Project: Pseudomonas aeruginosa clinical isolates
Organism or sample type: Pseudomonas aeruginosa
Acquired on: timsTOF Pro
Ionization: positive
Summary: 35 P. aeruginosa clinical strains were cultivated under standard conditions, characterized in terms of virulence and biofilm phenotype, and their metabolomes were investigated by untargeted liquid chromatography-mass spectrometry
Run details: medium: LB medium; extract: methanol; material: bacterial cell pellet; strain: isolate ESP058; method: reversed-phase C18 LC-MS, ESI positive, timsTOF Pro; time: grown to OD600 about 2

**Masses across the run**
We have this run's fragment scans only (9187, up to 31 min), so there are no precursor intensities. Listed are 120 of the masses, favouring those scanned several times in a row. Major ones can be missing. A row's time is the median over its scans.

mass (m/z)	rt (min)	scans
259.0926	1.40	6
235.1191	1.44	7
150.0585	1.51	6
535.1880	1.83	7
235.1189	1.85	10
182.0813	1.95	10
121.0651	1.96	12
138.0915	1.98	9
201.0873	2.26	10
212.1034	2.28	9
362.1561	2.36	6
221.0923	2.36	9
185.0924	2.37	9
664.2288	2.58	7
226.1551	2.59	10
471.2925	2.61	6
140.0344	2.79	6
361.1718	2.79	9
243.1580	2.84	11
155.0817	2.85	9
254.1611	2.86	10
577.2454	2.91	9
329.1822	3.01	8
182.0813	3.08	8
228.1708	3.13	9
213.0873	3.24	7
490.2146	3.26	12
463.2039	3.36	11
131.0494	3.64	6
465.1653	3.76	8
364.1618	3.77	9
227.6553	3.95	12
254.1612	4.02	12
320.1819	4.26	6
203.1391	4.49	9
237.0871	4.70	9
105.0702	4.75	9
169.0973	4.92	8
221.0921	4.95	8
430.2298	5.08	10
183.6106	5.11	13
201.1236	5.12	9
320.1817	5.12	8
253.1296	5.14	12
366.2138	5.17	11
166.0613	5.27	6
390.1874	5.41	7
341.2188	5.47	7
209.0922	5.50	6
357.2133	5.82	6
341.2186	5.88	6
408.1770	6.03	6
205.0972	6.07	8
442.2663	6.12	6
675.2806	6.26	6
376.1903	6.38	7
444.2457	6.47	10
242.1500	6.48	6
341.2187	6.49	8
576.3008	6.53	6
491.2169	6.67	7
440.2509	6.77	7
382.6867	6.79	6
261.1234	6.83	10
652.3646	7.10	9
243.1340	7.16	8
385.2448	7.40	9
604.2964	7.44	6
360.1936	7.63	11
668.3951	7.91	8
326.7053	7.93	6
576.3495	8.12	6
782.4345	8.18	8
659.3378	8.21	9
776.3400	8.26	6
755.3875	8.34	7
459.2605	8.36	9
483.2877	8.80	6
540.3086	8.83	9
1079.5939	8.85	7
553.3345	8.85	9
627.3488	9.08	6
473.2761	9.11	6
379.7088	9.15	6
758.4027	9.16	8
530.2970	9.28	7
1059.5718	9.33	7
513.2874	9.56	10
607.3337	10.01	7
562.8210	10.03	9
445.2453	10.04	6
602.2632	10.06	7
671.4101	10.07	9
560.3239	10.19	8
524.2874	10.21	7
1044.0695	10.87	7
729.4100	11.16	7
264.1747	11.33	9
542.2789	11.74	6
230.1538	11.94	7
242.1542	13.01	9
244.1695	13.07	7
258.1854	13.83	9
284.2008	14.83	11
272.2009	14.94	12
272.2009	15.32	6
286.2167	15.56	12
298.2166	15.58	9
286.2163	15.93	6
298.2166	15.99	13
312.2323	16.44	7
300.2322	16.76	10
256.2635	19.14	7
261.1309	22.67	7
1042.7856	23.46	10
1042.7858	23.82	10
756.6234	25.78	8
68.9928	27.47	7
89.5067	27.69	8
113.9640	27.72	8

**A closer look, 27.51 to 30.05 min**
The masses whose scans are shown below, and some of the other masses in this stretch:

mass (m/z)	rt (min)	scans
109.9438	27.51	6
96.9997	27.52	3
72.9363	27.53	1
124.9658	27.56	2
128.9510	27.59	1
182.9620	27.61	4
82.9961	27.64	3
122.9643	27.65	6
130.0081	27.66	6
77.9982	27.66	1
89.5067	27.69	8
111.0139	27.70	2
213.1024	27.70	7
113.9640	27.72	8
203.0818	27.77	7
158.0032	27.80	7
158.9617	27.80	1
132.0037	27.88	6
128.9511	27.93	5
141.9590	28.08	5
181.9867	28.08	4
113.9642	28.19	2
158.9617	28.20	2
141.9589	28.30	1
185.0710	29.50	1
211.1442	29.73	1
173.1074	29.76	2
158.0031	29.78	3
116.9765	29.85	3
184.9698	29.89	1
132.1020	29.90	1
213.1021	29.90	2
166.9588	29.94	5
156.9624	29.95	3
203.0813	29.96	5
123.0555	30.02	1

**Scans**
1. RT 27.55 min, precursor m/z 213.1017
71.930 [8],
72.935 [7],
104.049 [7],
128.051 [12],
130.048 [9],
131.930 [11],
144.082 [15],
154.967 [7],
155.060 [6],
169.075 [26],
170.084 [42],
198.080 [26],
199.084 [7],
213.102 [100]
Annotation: The ion is C13H13N2O+. This scan alone may not settle the call.

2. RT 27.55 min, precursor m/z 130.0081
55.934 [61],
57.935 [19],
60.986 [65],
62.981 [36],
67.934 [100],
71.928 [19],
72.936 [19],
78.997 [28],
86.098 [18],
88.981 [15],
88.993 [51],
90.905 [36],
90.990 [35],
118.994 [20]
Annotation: Reads as inorganic or metal-containing ion.

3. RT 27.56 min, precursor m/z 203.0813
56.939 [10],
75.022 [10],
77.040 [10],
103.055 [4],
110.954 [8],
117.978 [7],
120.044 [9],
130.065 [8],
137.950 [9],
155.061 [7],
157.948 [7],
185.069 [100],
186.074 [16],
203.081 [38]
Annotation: The ion is C11H11N2O2+. This scan alone may not settle the call.

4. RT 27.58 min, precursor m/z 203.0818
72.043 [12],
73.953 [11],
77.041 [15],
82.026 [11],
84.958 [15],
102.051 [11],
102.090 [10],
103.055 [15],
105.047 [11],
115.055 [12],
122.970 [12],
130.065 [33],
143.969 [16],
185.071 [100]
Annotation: [M+H]+ of C11H10N2O2; best candidate, uncertain: Vasicinone, O=c1c2ccccc2nc2n1CCC2O.
Chance of each structure for C11H10N2O2 [M+H]+: Vasicinone, O=c1c2ccccc2nc2n1CCC2O 0.57; none of these 0.43
Peak formulas, by exact mass: 185.071 = C11H9N2O+; 130.065 = C9H8N+; 115.055 = C9H7+; 103.055 = C8H7+

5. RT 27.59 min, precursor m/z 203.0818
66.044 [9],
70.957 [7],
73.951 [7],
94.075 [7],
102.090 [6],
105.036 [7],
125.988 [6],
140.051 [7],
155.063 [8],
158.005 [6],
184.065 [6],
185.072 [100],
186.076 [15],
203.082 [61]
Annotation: [M+H]+ of C11H10N2O2; best candidate, uncertain: Vasicinone, O=c1c2ccccc2nc2n1CCC2O.
Chance of each structure for C11H10N2O2 [M+H]+: Vasicinone, O=c1c2ccccc2nc2n1CCC2O 0.57; 2-(1H-pyrazin-4-yl)benzoic acid, O=C(O)c1ccccc1N1C=CNC=C1 0.04; N-(2-methyl-1,3-benzoxazol-4-yl)prop-2-enamide, C=CC(=O)Nc1cccc2oc(C)nc12 0.04; none of these 0.35
Peak formulas, by exact mass: 203.082 = C11H11N2O2+ (precursor); 185.072 = C11H9N2O+

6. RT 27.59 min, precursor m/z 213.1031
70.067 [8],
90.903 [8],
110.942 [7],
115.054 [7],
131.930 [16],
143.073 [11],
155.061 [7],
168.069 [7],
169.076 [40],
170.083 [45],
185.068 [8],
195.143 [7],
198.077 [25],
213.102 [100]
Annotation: Likely formula C13H12N2O ([M+H]+, ion C13H13N2O+). This scan alone may not settle the call.
Chance of each structure for C13H12N2O [M+H]+: Harmine, COc1ccc2c(c1)[nH]c1c(C)nccc12 0.26; 6-Methoxyharman, COc1ccc2[nH]c3c(C)nccc3c2c1 0.16; 7-methoxy-1-methyl-2H-pyrido[3,4-b]indole, COc1ccc2c3cc[nH]c(C)c-3nc2c1 0.09; none of these 0.49
Peak formulas, by exact mass: 213.102 = C13H13N2O+ (precursor); 170.083 = C11H10N2+•; 169.076 = C11H9N2+; 168.069 = C11H8N2+•; 155.061 = C10H7N2+; 143.073 = C10H9N+•; 115.054 = C9H7+

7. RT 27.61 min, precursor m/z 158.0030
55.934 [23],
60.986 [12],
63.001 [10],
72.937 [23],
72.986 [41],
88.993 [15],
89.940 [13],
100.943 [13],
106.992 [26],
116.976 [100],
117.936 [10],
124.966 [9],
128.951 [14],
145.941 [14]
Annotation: Reads as inorganic or metal-containing ion.

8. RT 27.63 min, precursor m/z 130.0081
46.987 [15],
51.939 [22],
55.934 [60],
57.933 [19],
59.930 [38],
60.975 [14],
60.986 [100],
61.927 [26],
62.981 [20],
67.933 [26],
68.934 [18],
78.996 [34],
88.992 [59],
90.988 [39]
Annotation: Reads as inorganic or metal-containing ion. This scan alone may not settle the call.

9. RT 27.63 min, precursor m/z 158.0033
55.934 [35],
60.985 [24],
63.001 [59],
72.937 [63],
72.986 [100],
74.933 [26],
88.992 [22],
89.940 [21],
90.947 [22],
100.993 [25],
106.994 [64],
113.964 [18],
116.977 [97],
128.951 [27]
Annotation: Reads as inorganic or metal-containing ion.

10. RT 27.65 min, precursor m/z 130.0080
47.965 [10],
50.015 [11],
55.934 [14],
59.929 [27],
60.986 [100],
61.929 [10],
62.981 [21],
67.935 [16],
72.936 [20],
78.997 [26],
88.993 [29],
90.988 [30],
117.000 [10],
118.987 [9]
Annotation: Reads as inorganic or metal-containing ion. This scan alone may not settle the call.

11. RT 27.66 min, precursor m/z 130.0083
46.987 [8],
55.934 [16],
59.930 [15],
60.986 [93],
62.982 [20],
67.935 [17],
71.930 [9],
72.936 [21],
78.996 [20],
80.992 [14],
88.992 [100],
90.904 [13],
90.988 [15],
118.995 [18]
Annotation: Reads as inorganic or metal-containing ion. This scan alone may not settle the call.

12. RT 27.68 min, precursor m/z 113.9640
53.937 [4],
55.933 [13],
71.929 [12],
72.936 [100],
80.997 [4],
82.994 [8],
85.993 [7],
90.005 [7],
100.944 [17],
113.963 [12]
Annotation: Reads as inorganic or metal-containing ion.

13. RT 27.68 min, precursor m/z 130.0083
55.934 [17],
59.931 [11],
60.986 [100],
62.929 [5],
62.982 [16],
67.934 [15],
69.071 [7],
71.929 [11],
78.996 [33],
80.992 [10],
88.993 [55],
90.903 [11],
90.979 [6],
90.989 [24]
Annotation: Reads as inorganic or metal-containing ion. This scan alone may not settle the call.

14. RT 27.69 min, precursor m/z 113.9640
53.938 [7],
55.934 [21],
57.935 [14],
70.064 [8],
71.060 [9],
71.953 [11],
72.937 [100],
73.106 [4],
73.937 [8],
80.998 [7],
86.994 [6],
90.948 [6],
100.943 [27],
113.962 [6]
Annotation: Reads as inorganic or metal-containing ion.

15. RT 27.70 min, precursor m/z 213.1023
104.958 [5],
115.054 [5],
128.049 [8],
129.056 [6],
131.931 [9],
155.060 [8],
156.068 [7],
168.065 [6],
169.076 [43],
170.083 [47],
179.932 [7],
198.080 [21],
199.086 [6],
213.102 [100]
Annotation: The ion is C13H13N2O+. This scan alone may not settle the call.

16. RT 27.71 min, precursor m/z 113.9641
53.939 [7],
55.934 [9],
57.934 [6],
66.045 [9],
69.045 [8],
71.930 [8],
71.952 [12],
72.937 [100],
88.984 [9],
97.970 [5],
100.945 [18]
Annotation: Reads as inorganic or metal-containing ion.

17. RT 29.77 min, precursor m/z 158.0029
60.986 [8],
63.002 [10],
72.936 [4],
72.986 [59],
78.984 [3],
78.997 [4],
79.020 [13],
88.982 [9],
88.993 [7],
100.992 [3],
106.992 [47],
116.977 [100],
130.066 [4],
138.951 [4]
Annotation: Reads as inorganic or metal-containing ion.

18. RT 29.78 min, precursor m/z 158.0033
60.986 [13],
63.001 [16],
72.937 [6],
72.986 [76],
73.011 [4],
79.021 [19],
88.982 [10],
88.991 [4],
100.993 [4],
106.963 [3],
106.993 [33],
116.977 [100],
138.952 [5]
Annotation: Reads as inorganic or metal-containing ion.

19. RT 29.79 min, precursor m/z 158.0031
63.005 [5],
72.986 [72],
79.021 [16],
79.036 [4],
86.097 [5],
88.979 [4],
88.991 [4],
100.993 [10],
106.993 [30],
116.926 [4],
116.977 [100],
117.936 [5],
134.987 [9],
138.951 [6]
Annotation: Reads as inorganic or metal-containing ion.

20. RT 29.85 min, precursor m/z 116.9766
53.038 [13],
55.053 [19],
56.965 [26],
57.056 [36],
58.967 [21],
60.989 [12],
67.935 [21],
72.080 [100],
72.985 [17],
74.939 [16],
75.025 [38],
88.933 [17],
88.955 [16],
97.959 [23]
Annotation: Unassigned.

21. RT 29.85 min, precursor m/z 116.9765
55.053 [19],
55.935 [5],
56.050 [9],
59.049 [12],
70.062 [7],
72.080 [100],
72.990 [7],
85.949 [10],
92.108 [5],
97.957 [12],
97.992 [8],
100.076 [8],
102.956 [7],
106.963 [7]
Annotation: Unassigned.

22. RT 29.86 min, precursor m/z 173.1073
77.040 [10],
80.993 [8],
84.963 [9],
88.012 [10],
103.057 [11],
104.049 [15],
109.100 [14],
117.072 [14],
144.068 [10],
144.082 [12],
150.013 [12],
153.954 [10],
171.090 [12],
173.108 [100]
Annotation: Best ion formula, uncertain: C11H13N2+.

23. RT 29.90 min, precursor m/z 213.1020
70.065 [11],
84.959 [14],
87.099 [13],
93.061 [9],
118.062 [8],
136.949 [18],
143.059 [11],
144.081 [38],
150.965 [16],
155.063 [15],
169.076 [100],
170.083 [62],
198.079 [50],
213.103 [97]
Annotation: [M+H]+ of C13H12N2O; a weak lead is Harmine, COc1ccc2c(c1)[nH]c1c(C)nccc12 or something close to it. This scan alone may not settle the call.
Chance of each structure for C13H12N2O [M+H]+: Harmine, COc1ccc2c(c1)[nH]c1c(C)nccc12 0.39; 6-Methoxyharman, COc1ccc2[nH]c3c(C)nccc3c2c1 0.08; 1-ethyl-9H-pyrido[3,4-b]indol-8-ol, CCc1nccc2c1[nH]c1c(O)cccc12 0.04; none of these 0.49
Peak formulas, by exact mass: 213.103 = C13H13N2O+ (precursor); 198.079 = C12H10N2O+•; 170.083 = C11H10N2+•; 169.076 = C11H9N2+; 144.081 = C10H10N+; 70.065 = C4H8N+

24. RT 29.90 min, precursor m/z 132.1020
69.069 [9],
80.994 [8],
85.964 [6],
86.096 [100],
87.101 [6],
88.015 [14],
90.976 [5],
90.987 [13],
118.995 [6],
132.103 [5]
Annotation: [M+H]+ of C6H13NO2; a weak lead is Leucine, CC(C)CC(N)C(=O)O or something close to it. Class: Carboxylic acids and derivatives. This scan alone may not settle the call.
Peak formulas, by exact mass: 132.103 = C6H14NO2+ (precursor); 86.096 = C5H12N+

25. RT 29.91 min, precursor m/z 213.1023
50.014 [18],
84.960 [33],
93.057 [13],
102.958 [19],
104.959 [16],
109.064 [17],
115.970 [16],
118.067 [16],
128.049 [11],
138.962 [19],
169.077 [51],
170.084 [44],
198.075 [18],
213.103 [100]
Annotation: [M+H]+ of C13H12N2O; best candidate, uncertain: Harmine, COc1ccc2c(c1)[nH]c1c(C)nccc12.

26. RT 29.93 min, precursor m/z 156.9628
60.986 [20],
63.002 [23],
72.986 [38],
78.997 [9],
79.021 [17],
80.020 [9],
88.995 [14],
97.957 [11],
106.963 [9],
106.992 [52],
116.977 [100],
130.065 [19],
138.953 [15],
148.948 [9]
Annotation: Losses from the precursor: H2O to 138.953.

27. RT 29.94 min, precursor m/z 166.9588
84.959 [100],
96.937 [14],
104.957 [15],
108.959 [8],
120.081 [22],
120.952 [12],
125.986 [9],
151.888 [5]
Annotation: Reads as inorganic or metal-containing ion.

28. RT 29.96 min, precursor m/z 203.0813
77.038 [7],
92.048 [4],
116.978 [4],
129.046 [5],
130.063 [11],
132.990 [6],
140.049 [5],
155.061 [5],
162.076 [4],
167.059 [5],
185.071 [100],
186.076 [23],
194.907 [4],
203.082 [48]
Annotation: [M+H]+ of C11H10N2O2; best candidate, uncertain: Vasicinone, O=c1c2ccccc2nc2n1CCC2O. This scan alone may not settle the call.
Chance of each structure for C11H10N2O2 [M+H]+: Vasicinone, O=c1c2ccccc2nc2n1CCC2O 0.54; none of these 0.46
Peak formulas, by exact mass: 203.082 = C11H11N2O2+ (precursor); 185.071 = C11H9N2O+; 155.061 = C10H7N2+; 140.049 = C10H6N+; 129.046 = C8H5N2+; 77.038 = C6H5+

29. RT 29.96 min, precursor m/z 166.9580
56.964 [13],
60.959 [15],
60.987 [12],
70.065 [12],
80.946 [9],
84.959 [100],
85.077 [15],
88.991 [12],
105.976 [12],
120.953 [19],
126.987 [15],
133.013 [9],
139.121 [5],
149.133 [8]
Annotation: Reads as inorganic or metal-containing ion.

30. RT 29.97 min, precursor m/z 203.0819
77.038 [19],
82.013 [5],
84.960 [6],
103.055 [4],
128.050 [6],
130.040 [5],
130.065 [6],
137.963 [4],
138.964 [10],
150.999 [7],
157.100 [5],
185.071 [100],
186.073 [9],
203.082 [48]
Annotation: [M+H]+ of C11H10N2O2, probably Vasicinone, O=c1c2ccccc2nc2n1CCC2O. Class: Diazanaphthalenes. This scan alone may not settle the call.
Chance of each structure for C11H10N2O2 [M+H]+: Vasicinone, O=c1c2ccccc2nc2n1CCC2O 0.83; none of these 0.17
Peak formulas, by exact mass: 203.082 = C11H11N2O2+ (precursor); 185.071 = C11H9N2O+; 130.065 = C9H8N+; 128.050 = C9H6N+; 77.038 = C6H5+ phenyl

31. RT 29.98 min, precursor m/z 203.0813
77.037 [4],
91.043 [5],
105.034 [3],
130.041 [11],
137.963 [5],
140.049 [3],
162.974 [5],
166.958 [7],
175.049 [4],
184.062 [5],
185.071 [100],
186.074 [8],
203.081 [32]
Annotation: [M+H]+ of C11H10N2O2, probably Vasicinone, O=c1c2ccccc2nc2n1CCC2O. Class: Diazanaphthalenes. This scan alone may not settle the call.
Chance of each structure for C11H10N2O2 [M+H]+: Vasicinone, O=c1c2ccccc2nc2n1CCC2O 0.81; none of these 0.19
Peak formulas, by exact mass: 203.081 = C11H11N2O2+ (precursor); 185.071 = C11H9N2O+; 130.041 = C9H6O+•

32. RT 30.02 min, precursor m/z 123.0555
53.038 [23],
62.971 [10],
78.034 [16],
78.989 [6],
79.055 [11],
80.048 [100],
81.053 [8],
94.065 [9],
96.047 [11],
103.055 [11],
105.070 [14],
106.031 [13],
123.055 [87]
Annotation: The ion is C6H7N2O+. This scan alone may not settle the call.

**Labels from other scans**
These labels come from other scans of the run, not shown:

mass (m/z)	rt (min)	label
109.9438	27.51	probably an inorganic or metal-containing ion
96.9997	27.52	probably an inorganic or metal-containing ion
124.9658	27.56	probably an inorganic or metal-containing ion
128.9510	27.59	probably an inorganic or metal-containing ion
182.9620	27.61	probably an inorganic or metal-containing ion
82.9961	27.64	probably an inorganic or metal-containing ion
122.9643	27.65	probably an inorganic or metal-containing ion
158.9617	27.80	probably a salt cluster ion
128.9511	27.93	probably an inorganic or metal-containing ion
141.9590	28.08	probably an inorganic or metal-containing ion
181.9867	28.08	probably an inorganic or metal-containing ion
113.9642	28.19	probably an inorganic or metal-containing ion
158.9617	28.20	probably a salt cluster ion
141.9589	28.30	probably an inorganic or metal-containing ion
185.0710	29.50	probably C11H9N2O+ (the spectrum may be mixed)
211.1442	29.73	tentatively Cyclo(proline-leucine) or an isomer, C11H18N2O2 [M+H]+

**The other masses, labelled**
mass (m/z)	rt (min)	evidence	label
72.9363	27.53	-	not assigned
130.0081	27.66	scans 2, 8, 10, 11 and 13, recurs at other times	probably an inorganic or metal-containing ion (perhaps background, or a peak's tail)
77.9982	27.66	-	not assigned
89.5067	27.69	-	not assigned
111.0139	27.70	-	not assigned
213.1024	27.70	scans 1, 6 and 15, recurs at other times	probably C13H12N2O [M+H]+ (perhaps background, or a peak's tail)
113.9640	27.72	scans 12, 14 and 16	probably an inorganic or metal-containing ion
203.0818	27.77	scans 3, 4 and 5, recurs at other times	tentatively Vasicinone, C11H10N2O2 [M+H]+ (perhaps background, or a peak's tail)
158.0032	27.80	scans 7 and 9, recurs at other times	probably an inorganic or metal-containing ion (perhaps background, or a peak's tail)
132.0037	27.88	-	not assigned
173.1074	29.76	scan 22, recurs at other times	tentatively C11H13N2+ (perhaps background, or a peak's tail)
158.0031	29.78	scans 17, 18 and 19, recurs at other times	probably an inorganic or metal-containing ion (perhaps background, or a peak's tail)
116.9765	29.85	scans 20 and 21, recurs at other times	not assigned (perhaps background, or a peak's tail)
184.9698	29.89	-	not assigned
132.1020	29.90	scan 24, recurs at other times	tentatively Leucine or an isomer, C6H13NO2 [M+H]+ (perhaps background, or a peak's tail)
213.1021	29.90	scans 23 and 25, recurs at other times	tentatively Harmine or an isomer, C13H12N2O [M+H]+ (perhaps background, or a peak's tail)
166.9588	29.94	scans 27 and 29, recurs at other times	probably an inorganic or metal-containing ion (perhaps background, or a peak's tail)
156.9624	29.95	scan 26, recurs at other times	not assigned (perhaps background, or a peak's tail)
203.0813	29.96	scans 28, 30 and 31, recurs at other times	likely Vasicinone, C11H10N2O2 [M+H]+ (perhaps background, or a peak's tail)
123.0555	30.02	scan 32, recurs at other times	probably C6H7N2O+ (perhaps background, or a peak's tail)